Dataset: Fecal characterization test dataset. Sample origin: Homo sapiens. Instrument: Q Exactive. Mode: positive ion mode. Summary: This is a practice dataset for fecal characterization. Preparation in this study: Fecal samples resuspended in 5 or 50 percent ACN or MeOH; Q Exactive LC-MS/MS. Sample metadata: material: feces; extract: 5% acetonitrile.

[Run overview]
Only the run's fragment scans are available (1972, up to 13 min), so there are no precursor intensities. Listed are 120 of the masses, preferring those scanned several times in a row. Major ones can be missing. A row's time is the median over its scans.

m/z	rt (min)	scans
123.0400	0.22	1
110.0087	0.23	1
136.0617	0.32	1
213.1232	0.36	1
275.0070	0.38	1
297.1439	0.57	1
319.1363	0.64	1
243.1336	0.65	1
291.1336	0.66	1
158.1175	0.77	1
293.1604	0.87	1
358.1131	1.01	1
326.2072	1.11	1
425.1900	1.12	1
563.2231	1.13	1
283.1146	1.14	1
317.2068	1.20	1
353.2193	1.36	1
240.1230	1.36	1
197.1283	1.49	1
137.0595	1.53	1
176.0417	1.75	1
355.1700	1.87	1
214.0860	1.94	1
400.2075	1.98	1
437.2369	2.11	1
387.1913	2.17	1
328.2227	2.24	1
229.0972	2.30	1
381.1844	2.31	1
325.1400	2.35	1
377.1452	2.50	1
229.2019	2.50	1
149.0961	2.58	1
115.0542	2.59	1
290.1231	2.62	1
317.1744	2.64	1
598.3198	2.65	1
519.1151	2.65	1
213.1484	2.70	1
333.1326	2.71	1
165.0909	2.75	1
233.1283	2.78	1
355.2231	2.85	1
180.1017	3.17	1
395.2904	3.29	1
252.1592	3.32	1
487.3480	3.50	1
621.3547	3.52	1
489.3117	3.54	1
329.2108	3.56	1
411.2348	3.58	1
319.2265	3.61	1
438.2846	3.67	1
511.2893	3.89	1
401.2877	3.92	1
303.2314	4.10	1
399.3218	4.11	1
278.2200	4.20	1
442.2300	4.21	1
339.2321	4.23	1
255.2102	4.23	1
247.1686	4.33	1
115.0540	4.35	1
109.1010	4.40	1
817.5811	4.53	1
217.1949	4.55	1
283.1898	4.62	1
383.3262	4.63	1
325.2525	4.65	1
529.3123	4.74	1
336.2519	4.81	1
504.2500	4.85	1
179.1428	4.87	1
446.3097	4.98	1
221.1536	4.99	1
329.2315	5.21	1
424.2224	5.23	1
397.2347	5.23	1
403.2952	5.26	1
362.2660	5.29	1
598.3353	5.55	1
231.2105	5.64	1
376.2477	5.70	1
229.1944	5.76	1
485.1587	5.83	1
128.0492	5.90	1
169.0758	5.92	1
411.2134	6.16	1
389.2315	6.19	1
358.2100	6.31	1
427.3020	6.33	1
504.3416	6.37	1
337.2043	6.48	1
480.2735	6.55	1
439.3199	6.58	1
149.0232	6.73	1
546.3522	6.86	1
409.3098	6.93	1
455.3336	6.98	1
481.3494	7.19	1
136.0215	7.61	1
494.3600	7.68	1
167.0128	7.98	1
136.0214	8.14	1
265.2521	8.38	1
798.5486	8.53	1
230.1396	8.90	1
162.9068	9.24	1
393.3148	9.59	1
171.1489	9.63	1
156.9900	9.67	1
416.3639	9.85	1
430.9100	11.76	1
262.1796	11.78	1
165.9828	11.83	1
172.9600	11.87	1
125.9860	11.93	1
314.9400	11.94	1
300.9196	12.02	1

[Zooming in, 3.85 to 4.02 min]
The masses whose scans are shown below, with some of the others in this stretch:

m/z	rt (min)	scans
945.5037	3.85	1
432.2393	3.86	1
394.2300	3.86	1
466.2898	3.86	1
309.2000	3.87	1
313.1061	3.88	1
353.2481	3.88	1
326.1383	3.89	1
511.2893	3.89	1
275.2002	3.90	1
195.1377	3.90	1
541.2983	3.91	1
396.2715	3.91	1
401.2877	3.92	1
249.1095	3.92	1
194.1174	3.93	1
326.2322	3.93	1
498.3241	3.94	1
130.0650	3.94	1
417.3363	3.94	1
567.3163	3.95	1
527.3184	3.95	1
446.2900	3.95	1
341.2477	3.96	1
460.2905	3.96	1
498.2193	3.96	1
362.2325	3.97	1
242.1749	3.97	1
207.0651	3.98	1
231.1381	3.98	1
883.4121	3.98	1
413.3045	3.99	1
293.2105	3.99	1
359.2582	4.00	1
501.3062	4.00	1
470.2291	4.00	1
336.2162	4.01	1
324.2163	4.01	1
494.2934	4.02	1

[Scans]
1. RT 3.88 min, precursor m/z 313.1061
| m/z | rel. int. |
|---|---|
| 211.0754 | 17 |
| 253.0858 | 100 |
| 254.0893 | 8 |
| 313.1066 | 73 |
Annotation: Ion formula probably C18H17O5+.
Chance of each structure for C18H16O5 [M+H]+:
Combretastatin D-1, O=C1CCc2ccc(O)c(c2)Oc2ccc(cc2)C2OC2CO1 (26%)
O=C1CCc2ccc(O)c(c2)Oc2cccc(c2)C2OC2CO1 (4%)
none of these (70%)
Peak formulas, by exact mass:
211.0754 C14H11O2+ (loss of C4H6O3)
253.0858 C16H13O3+ (loss of C2H4O2)
313.1066 C18H17O5+ precursor

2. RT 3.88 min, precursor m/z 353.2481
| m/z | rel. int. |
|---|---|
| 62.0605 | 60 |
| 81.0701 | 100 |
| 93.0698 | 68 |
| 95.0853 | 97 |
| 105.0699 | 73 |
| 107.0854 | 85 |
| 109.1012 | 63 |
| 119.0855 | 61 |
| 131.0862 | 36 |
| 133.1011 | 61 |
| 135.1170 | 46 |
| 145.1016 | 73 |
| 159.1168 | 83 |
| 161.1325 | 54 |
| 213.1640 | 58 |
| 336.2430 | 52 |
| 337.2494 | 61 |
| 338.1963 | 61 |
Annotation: Low-mass fragments fit 161.1325 C12H17+, 159.1168 C12H15+, 145.1016 C11H13+, 135.1170 C10H15+, 133.1011 C10H13+, 119.0855 C9H11+, 109.1012 C8H13+, 107.0854 C8H11+, 105.0699 C8H9+, 95.0853 C7H11+, 93.0698 C7H9+, 81.0701 C6H9+, 62.0605 C2H8NO+.

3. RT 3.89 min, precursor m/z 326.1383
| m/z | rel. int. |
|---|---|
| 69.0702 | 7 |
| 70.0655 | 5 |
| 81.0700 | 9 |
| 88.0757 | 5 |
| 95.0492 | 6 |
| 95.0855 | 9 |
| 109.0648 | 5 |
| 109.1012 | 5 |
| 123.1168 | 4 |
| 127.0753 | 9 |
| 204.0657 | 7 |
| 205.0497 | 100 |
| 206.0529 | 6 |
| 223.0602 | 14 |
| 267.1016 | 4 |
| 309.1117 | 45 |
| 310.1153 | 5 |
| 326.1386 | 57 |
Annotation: Ion formula C19H20NO4+; adduct and structure open.
Peak formulas, by exact mass:
69.0702 C5H9+
70.0655 C4H8N+
81.0700 C6H9+
88.0757 C4H10NO+
95.0492 C6H7O+
95.0855 C7H11+
109.0648 C7H9O+
109.1012 C8H13+
123.1168 C9H15+
127.0753 C7H11O2+ (loss of C12H9NO2)
204.0657 C11H10NO3+ (loss of C8H10O)
205.0497 C11H9O4+ (loss of C8H11N)
267.1016 C17H15O3+ (loss of C2H5NO)
309.1117 C19H17O4+ (loss of NH3)
326.1386 C19H20NO4+ precursor

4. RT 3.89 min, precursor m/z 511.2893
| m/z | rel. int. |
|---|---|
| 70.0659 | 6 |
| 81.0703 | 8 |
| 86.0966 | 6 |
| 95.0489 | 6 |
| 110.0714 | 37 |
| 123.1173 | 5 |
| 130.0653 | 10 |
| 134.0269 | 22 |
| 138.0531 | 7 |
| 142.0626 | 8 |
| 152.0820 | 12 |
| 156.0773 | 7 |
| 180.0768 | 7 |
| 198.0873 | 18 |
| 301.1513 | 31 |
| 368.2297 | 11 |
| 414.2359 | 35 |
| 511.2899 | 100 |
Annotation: C26H40N4NaO5+; most likely C26H40N4O5 as [M+Na]+. No structure assigned. This scan alone may not settle the call.
Peak formulas, by exact mass:
70.0659 C4H8N+
81.0703 C6H9+
86.0966 C5H12N+
95.0489 C6H7O+
110.0714 C5H8N3+
123.1173 C9H15+
130.0653 C9H8N+
138.0531 C5H9NNaO2+
142.0626 C8H9NNa+
152.0820 C7H10N3O+
180.0768 C8H10N3O2+
198.0873 C8H12N3O3+
368.2297 C20H31N3NaO2+ (loss of C6H9NO3)
414.2359 C21H33N3NaO4+ (loss of C5H7NO)
511.2899 C26H40N4NaO5+ precursor

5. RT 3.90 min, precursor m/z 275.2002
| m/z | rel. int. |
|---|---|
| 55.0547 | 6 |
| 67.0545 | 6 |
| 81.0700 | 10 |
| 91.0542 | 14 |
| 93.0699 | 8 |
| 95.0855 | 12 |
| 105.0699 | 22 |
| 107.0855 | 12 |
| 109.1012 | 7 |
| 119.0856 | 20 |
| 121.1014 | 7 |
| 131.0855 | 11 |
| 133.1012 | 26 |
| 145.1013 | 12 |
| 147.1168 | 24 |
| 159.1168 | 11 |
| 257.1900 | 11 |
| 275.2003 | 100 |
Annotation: Ion formula C18H27O2+; adduct and structure open. Class: Fatty Acyls.
Peak formulas, by exact mass:
55.0547 C4H7+
67.0545 C5H7+
81.0700 C6H9+ (loss of C12H18O2)
91.0542 C7H7+ (loss of C11H20O2)
93.0699 C7H9+ (loss of C11H18O2)
95.0855 C7H11+ (loss of C11H16O2)
105.0699 C8H9+ (loss of C10H18O2)
107.0855 C8H11+ (loss of C10H16O2)
109.1012 C8H13+ (loss of C10H14O2)
119.0856 C9H11+ (loss of C9H16O2)
121.1014 C9H13+ (loss of C9H14O2)
131.0855 C10H11+ (loss of C8H16O2)
133.1012 C10H13+ (loss of C8H14O2)
145.1013 C11H13+ (loss of C7H14O2)
147.1168 C11H15+ (loss of C7H12O2)
159.1168 C12H15+ (loss of C6H12O2)
257.1900 C18H25O+ (loss of H2O)
275.2003 C18H27O2+ precursor

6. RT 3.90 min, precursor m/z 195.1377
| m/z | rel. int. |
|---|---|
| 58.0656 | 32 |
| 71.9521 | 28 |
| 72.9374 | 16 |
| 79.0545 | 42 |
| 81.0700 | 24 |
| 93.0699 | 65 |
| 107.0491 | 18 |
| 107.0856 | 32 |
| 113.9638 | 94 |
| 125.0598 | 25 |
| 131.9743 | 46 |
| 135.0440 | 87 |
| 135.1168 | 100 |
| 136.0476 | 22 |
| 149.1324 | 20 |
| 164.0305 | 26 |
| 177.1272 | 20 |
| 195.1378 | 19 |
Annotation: Ion formula C12H19O2+; adduct and structure open. May be an in-source fragment.
Peak formulas, by exact mass:
79.0545 C6H7+ (loss of C6H12O2)
81.0700 C6H9+ (loss of C6H10O2)
93.0699 C7H9+ (loss of C5H10O2)
107.0491 C7H7O+ (loss of C5H12O)
107.0856 C8H11+ (loss of C4H8O2)
125.0598 C7H9O2+ (loss of C5H10)
135.1168 C10H15+ (loss of C2H4O2)
149.1324 C11H17+ (loss of CH2O2)
177.1272 C12H17O+ (loss of H2O)
195.1378 C12H19O2+ precursor

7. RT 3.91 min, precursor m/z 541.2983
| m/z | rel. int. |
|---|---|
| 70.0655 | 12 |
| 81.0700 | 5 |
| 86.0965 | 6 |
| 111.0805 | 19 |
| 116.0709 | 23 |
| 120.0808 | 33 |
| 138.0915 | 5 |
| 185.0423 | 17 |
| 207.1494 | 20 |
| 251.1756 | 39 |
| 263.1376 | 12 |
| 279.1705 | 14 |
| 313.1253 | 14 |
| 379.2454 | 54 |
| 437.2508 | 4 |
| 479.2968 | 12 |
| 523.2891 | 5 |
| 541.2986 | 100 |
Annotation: Neutral losses: C6H10O5 to 379.2454. Low-mass fragments fit 138.0915 C8H12NO+, 120.0808 C8H10N+, 116.0709 C5H10NO2+, 111.0805 C7H11O+, 86.0965 C5H12N+, 81.0700 C6H9+, 70.0655 C4H8N+. Commonly read as 120.0808 (phenylalanine immonium), 70.0655 (proline immonium), though other structures fit.

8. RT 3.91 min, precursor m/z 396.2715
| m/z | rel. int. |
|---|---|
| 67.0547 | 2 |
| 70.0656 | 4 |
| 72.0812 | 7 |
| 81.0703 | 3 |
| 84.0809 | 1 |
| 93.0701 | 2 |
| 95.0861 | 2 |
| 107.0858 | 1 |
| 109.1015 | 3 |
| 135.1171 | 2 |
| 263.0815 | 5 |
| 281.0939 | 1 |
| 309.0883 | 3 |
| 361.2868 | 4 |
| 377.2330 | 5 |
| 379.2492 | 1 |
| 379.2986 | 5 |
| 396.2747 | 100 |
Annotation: Ion formula probably C22H38NO5+.
Peak formulas, by exact mass:
67.0547 C5H7+
70.0656 C4H8N+
72.0812 C4H10N+
81.0703 C6H9+
84.0809 C5H10N+
93.0701 C7H9+
95.0861 C7H11+
107.0858 C8H11+
109.1015 C8H13+
135.1171 C10H15+
379.2492 C22H35O5+ (loss of NH3)
396.2747 C22H38NO5+ precursor

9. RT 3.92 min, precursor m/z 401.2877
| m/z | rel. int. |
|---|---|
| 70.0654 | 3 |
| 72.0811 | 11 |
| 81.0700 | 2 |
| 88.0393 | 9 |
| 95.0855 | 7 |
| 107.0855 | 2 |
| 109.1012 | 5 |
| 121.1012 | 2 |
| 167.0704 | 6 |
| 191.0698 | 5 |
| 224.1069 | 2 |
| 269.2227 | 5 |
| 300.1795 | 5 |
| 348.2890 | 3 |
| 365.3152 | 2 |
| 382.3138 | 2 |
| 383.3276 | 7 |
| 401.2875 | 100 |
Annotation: Low-mass fragments fit 121.1012 C9H13+, 109.1012 C8H13+, 107.0855 C8H11+, 95.0855 C7H11+, 88.0393 C3H6NO2+, 81.0700 C6H9+, 72.0811 C4H10N+, 70.0654 C4H8N+. Commonly read as 70.0654 (proline immonium), though other structures fit.

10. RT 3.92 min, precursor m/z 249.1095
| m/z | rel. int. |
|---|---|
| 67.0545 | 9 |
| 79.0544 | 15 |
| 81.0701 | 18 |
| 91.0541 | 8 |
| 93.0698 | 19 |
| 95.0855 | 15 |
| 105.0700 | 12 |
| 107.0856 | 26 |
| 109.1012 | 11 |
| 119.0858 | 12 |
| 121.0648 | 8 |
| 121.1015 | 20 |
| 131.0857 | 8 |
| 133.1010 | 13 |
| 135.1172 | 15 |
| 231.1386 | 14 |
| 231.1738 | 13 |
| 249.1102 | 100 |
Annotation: C12H18NaO4+; most likely C12H18O4 as [M+Na]+. No structure assigned.
Peak formulas, by exact mass:
67.0545 C5H7+ (loss of C7H11NaO4)
79.0544 C6H7+ (loss of C6H11NaO4)
81.0701 C6H9+ (loss of C6H9NaO4)
91.0541 C7H7+ (loss of C5H11NaO4)
93.0698 C7H9+ (loss of C5H9NaO4)
95.0855 C7H11+ (loss of C5H7NaO4)
105.0700 C8H9+ (loss of C4H9NaO4)
107.0856 C8H11+ (loss of C4H7NaO4)
109.1012 C8H13+ (loss of C4H5NaO4)
119.0858 C9H11+ (loss of C3H7NaO4)
121.0648 C8H9O+ (loss of C4H9NaO3)
121.1015 C9H13+ (loss of C3H5NaO4)
131.0857 C10H11+
133.1010 C10H13+ (loss of C2H5NaO4)
135.1172 C10H15+ (loss of C2H3NaO4)
249.1102 C12H18NaO4+ precursor

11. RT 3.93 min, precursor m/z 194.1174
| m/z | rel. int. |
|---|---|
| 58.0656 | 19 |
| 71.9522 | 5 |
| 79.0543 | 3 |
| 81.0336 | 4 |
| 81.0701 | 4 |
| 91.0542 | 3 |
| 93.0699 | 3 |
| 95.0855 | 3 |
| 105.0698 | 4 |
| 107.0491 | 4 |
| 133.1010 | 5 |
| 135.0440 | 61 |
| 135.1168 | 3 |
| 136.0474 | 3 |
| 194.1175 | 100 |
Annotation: Ion formula C11H16NO2+; adduct and structure open.
Peak formulas, by exact mass:
58.0656 C3H8N+ (loss of C8H8O2)
79.0543 C6H7+ (loss of C5H9NO2)
81.0336 C5H5O+ (loss of C6H11NO)
81.0701 C6H9+ (loss of C5H7NO2)
91.0542 C7H7+ (loss of C4H9NO2)
93.0699 C7H9+ (loss of C4H7NO2)
95.0855 C7H11+ (loss of C4H5NO2)
105.0698 C8H9+ (loss of C3H7NO2)
107.0491 C7H7O+ (loss of C4H9NO)
133.1010 C10H13+ (loss of CH3NO2)
135.0440 C8H7O2+ (loss of C3H9N)
135.1168 C10H15+ (loss of CHNO2)
194.1175 C11H16NO2+ precursor

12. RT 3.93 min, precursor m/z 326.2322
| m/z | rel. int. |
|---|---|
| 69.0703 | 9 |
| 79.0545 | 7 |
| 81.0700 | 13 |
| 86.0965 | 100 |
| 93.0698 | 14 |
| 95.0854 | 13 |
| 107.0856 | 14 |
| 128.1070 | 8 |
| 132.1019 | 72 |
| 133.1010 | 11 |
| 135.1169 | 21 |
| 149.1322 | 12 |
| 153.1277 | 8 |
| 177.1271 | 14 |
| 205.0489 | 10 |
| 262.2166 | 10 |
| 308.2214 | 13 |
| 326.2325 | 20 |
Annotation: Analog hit: JA-L-Ile | CCC=CCC1C(=O)CCC1CC(=O)NC(C(=O)O)C(C)CC | [M+H]+ | delta +2.0157 | +H2. So [M+H]+ of C18H31NO4. The link is tentative.
Peak formulas, by exact mass:
69.0703 C5H9+
79.0545 C6H7+
81.0700 C6H9+
86.0965 C5H12N+
93.0698 C7H9+
95.0854 C7H11+
107.0856 C8H11+
128.1070 C7H14NO+ (loss of C11H18O3)
132.1019 C6H14NO2+ (loss of C12H18O2)
133.1010 C10H13+ (loss of C8H19NO4)
135.1169 C10H15+ (loss of C8H17NO4)
149.1322 C11H17+ (loss of C7H15NO4)
153.1277 C10H17O+ (loss of C8H15NO3)
177.1271 C12H17O+ (loss of C6H15NO3)
262.2166 C17H28NO+ (loss of CH2O2 + H2O)
308.2214 C18H30NO3+ (loss of H2O)
326.2325 C18H32NO4+ precursor

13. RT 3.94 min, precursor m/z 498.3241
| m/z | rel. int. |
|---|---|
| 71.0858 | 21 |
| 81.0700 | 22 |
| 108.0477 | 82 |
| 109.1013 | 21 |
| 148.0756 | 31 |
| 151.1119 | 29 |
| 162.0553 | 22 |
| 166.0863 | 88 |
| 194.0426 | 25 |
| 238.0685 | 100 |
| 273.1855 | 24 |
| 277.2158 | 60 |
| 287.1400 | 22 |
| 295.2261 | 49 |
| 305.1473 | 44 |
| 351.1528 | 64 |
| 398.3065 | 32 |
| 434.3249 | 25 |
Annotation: C27H48NO5S+; most likely C27H47NO5S as [M+H]+. No structure assigned. This scan alone may not settle the call.
Chance of each structure for C27H47NO5S [M+H]+:
CC(CCC(=O)NCCS(C)=O)C1CCC2C3C(O)CC4CC(O)CCC4(C)C3CC(O)C12C (15%)
CC(CCC(=O)NCCS(C)=O)C1CCC2C3C(O)C(O)C4CC(O)CCC4(C)C3CCC12C (in silico) (9%)
none of these (76%)
Peak formulas, by exact mass:
71.0858 C5H11+
81.0700 C6H9+
108.0477 C3H10NOS+
109.1013 C8H13+
148.0756 C9H10NO+
151.1119 C10H15O+
162.0553 C9H8NO2+
166.0863 C9H12NO2+
238.0685 C15H12NS+
273.1855 C18H25O2+
277.2158 C18H29O2+
295.2261 C18H31O3+
398.3065 C26H40NO2+
434.3249 C26H44NO4+ (loss of CH4OS)

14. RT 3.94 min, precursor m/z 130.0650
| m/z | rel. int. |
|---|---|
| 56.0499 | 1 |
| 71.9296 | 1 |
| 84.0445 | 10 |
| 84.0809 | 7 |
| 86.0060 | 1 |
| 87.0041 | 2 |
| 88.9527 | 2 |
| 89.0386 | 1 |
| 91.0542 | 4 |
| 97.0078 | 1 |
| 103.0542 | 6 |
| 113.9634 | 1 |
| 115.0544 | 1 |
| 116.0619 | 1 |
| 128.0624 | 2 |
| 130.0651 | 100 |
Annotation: Ion formula probably C9H8N+.

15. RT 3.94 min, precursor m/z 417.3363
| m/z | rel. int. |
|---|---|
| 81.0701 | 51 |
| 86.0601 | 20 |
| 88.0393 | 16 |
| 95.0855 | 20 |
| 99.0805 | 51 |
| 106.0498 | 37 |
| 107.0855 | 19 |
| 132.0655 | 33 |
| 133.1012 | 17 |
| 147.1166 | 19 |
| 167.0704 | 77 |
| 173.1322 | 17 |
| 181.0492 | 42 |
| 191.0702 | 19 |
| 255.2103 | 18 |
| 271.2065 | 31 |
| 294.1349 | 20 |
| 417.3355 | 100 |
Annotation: Low-mass fragments fit 173.1322 C13H17+, 167.0704 C9H11O3+, 147.1166 C11H15+, 133.1012 C10H13+, 132.0655 C5H10NO3+, 107.0855 C8H11+, 106.0498 C3H8NO3+, 99.0805 C6H11O+, 95.0855 C7H11+, 88.0393 C3H6NO2+, 86.0601 C4H8NO+, 81.0701 C6H9+.

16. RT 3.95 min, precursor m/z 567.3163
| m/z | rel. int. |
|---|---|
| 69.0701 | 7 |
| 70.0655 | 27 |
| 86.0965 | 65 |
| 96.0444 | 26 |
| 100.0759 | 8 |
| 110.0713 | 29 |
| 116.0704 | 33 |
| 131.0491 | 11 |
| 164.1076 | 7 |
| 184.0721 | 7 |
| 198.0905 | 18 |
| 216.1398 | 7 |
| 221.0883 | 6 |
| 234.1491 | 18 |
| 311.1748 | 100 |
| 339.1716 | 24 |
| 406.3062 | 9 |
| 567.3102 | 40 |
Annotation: Low-mass fragments fit 164.1076 C10H14NO+, 116.0704 C5H10NO2+, 110.0713 C5H8N3+, 100.0759 C5H10NO+, 96.0444 C5H6NO+, 86.0965 C5H12N+, 70.0655 C4H8N+, 69.0701 C5H9+. Commonly read as 110.0713 (histidine immonium), 70.0655 (proline immonium), though other structures fit. Formula candidates: C31H43N4O6+ 0.11.

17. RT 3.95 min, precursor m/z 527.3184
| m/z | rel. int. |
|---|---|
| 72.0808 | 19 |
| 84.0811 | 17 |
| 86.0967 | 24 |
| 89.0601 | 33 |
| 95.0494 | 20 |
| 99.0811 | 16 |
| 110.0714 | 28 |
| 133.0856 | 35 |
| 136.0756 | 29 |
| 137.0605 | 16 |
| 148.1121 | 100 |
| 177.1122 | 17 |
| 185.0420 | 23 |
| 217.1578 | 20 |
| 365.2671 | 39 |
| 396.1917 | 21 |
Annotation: Neutral losses: C6H10O5 to 365.2671. Low-mass fragments fit 148.1121 C10H14N+, 136.0756 C8H10NO+, 133.0856 C6H13O3+, 110.0714 C5H8N3+, 99.0811 C6H11O+, 95.0494 C6H7O+, 89.0601 C4H9O2+, 86.0967 C5H12N+, 84.0811 C5H10N+, 72.0808 C4H10N+. Commonly read as 136.0756 (tyrosine immonium), 133.0856 (polyethylene glycol unit), 110.0714 (histidine immonium), though other structures fit.

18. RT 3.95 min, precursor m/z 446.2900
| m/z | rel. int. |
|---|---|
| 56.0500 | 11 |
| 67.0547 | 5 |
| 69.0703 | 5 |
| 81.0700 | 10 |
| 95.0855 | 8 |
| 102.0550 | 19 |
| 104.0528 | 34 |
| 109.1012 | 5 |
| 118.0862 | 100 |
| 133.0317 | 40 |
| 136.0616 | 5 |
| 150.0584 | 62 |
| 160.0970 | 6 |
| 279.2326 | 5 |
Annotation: C23H44NO5S+; most likely C23H43NO5S as [M+H]+. No structure assigned.
Peak formulas, by exact mass:
56.0500 C3H6N+
67.0547 C5H7+
69.0703 C5H9+
81.0700 C6H9+
95.0855 C7H11+
102.0550 C4H8NO2+
104.0528 C4H10NS+
109.1012 C8H13+
118.0862 C5H12NO2+
133.0317 C5H9O2S+
150.0584 C5H12NO2S+
160.0970 C7H14NO3+
279.2326 C18H31O2+ (loss of C5H13NO3S)

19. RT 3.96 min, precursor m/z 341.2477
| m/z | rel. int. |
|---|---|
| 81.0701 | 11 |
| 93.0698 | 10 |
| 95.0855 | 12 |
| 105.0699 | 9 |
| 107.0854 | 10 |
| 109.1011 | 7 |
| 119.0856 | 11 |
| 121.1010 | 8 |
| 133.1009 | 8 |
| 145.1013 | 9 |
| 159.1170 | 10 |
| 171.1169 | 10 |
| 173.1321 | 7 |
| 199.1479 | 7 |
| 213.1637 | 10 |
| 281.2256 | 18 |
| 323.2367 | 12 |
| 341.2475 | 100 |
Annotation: Ion formula C23H33O2+; adduct and structure open.
Peak formulas, by exact mass:
81.0701 C6H9+
93.0698 C7H9+
95.0855 C7H11+
105.0699 C8H9+
107.0854 C8H11+
109.1011 C8H13+
119.0856 C9H11+
121.1010 C9H13+
133.1009 C10H13+
145.1013 C11H13+ (loss of C12H20O2)
159.1170 C12H15+ (loss of C11H18O2)
171.1169 C13H15+ (loss of C10H18O2)
173.1321 C13H17+ (loss of C10H16O2)
199.1479 C15H19+ (loss of C8H14O2)
213.1637 C16H21+ (loss of C7H12O2)
281.2256 C21H29+ (loss of C2H4O2)
323.2367 C23H31O+ (loss of H2O)
341.2475 C23H33O2+ precursor

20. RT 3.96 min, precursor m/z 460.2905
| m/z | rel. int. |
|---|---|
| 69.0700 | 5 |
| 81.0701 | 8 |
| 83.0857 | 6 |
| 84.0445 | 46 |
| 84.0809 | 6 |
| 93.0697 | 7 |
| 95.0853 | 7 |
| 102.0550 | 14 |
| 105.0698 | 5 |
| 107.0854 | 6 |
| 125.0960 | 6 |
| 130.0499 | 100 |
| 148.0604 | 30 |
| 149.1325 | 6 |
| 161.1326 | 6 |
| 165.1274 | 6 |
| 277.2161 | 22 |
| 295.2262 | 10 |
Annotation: C23H42NO8+; most likely C23H41NO8 as [M+H]+. No structure assigned. Class: Carboxylic acids and derivatives.
Peak formulas, by exact mass:
69.0700 C5H9+
81.0701 C6H9+
83.0857 C6H11+
84.0445 C4H6NO+
84.0809 C5H10N+
93.0697 C7H9+
95.0853 C7H11+
102.0550 C4H8NO2+
105.0698 C8H9+
107.0854 C8H11+
125.0960 C8H13O+
130.0499 C5H8NO3+
148.0604 C5H10NO4+
149.1325 C11H17+
161.1326 C12H17+
165.1274 C11H17O+
277.2161 C18H29O2+ (loss of C5H13NO6)
295.2262 C18H31O3+ (loss of C5H11NO5)

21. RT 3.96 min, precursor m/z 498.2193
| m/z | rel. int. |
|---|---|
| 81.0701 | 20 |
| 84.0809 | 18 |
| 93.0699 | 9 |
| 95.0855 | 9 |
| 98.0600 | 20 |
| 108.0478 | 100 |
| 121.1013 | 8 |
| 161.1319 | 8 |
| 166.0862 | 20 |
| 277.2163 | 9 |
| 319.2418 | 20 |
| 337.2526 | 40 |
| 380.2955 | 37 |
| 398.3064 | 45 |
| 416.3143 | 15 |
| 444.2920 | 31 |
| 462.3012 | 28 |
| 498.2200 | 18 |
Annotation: Low-mass fragments fit 161.1319 C12H17+, 121.1013 C9H13+, 98.0600 C5H8NO+, 95.0855 C7H11+, 93.0699 C7H9+, 84.0809 C5H10N+, 81.0701 C6H9+. Commonly read as 84.0809 (lysine or pipecolate immonium), though other structures fit.

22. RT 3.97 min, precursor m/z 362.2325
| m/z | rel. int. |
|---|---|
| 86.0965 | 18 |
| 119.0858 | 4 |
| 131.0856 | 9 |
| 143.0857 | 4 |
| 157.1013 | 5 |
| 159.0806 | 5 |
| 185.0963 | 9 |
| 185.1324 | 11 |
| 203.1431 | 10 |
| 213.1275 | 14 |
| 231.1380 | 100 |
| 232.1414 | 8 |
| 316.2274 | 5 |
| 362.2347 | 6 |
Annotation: C21H32NO4+; most likely C21H31NO4 as [M+H]+. No structure assigned.
Peak formulas, by exact mass:
86.0965 C5H12N+
119.0858 C9H11+
131.0856 C10H11+
143.0857 C11H11+
157.1013 C12H13+
159.0806 C11H11O+
185.0963 C13H13O+ (loss of C8H19NO3)
185.1324 C14H17+ (loss of C7H15NO4)
203.1431 C14H19O+ (loss of C7H13NO3)
213.1275 C15H17O+ (loss of C6H15NO3)
231.1380 C15H19O2+ (loss of C6H13NO2)
316.2274 C20H30NO2+ (loss of CH2O2)
362.2347 C21H32NO4+ precursor

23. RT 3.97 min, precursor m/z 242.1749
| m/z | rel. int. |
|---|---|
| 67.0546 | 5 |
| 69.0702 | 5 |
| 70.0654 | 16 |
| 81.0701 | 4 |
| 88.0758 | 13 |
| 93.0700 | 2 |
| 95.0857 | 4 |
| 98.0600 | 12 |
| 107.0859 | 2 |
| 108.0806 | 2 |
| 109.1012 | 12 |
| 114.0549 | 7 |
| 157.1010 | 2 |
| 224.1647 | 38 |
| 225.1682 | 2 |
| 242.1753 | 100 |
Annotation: Ion formula C13H24NO3+; adduct and structure open.
Peak formulas, by exact mass:
67.0546 C5H7+ (loss of C8H17NO3)
69.0702 C5H9+ (loss of C8H15NO3)
70.0654 C4H8N+ (loss of C9H16O3)
81.0701 C6H9+ (loss of C7H15NO3)
88.0758 C4H10NO+ (loss of C9H14O2)
93.0700 C7H9+ (loss of C6H15NO3)
95.0857 C7H11+ (loss of C6H13NO3)
98.0600 C5H8NO+ (loss of C8H16O2)
107.0859 C8H11+ (loss of C5H13NO3)
108.0806 C7H10N+ (loss of C6H14O3)
109.1012 C8H13+ (loss of C5H11NO3)
114.0549 C5H8NO2+ (loss of C8H16O)
157.1010 C12H13+
224.1647 C13H22NO2+ (loss of H2O)
242.1753 C13H24NO3+ precursor

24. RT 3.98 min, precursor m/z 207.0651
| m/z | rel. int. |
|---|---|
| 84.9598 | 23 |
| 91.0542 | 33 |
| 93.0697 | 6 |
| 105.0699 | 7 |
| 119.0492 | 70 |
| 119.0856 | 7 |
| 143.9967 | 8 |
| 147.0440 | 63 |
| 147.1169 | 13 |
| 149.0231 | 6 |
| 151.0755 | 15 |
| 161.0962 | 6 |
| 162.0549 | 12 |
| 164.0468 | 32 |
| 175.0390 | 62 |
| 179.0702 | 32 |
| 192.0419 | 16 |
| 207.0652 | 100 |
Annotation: Ion formula C11H11O4+; adduct and structure open.
Peak formulas, by exact mass:
91.0542 C7H7+ (loss of C4H4O4)
93.0697 C7H9+ (loss of C4H2O4)
105.0699 C8H9+ (loss of C3H2O4)
119.0492 C8H7O+ (loss of C3H4O3)
119.0856 C9H11+ (loss of C2O4)
147.0440 C9H7O2+ (loss of C2H4O2)
149.0231 C8H5O3+ (loss of C3H6O)
151.0755 C9H11O2+ (loss of C2O2)
164.0468 C9H8O3+•
175.0390 C10H7O3+ (loss of CH4O)
179.0702 C10H11O3+ (loss of CO)
192.0419 C10H8O4+•
207.0652 C11H11O4+ precursor

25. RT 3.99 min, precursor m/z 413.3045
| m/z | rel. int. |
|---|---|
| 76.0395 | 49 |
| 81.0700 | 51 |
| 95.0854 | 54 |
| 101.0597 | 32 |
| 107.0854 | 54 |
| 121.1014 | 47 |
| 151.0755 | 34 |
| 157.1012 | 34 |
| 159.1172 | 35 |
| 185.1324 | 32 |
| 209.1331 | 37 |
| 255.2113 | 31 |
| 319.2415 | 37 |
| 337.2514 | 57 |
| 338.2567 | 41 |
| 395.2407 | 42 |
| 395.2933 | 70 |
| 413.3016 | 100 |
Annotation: Neutral losses: H2O to 395.2933. Low-mass fragments fit 159.1172 C12H15+, 157.1012 C12H13+, 151.0755 C9H11O2+, 121.1014 C9H13+, 107.0854 C8H11+, 101.0597 C5H9O2+, 95.0854 C7H11+, 81.0700 C6H9+, 76.0395 C2H6NO2+.

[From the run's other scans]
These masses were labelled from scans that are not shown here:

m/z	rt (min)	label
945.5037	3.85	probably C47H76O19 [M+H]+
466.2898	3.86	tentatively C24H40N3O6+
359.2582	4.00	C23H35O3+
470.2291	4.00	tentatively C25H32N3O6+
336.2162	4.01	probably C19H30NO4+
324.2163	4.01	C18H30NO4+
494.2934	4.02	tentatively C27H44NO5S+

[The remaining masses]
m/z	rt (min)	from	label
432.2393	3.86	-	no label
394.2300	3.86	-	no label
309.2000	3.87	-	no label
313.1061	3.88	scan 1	tentatively C18H17O5+
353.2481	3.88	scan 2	no label
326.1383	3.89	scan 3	C19H20NO4+
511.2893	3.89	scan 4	probably C26H40N4O5 [M+Na]+
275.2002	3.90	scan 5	C18H27O2+
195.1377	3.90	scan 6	C12H19O2+
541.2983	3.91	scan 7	no label
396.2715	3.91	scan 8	tentatively C22H38NO5+
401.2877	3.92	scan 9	no label
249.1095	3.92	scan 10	probably C12H18O4 [M+Na]+
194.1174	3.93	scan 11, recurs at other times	C11H16NO2+ (perhaps background, or a peak's tail)
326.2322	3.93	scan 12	probably C18H31NO4 [M+H]+
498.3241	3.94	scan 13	probably C27H47NO5S [M+H]+
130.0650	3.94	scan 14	tentatively C9H8N+
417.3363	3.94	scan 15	no label
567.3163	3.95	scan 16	no label
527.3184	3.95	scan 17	no label
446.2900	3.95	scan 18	probably C23H43NO5S [M+H]+
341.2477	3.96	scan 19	C23H33O2+
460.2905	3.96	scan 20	probably C23H41NO8 [M+H]+
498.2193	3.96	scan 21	no label
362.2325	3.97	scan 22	probably C21H31NO4 [M+H]+
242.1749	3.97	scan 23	C13H24NO3+
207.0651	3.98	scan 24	C11H11O4+
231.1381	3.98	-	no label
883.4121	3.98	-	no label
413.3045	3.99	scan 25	no label
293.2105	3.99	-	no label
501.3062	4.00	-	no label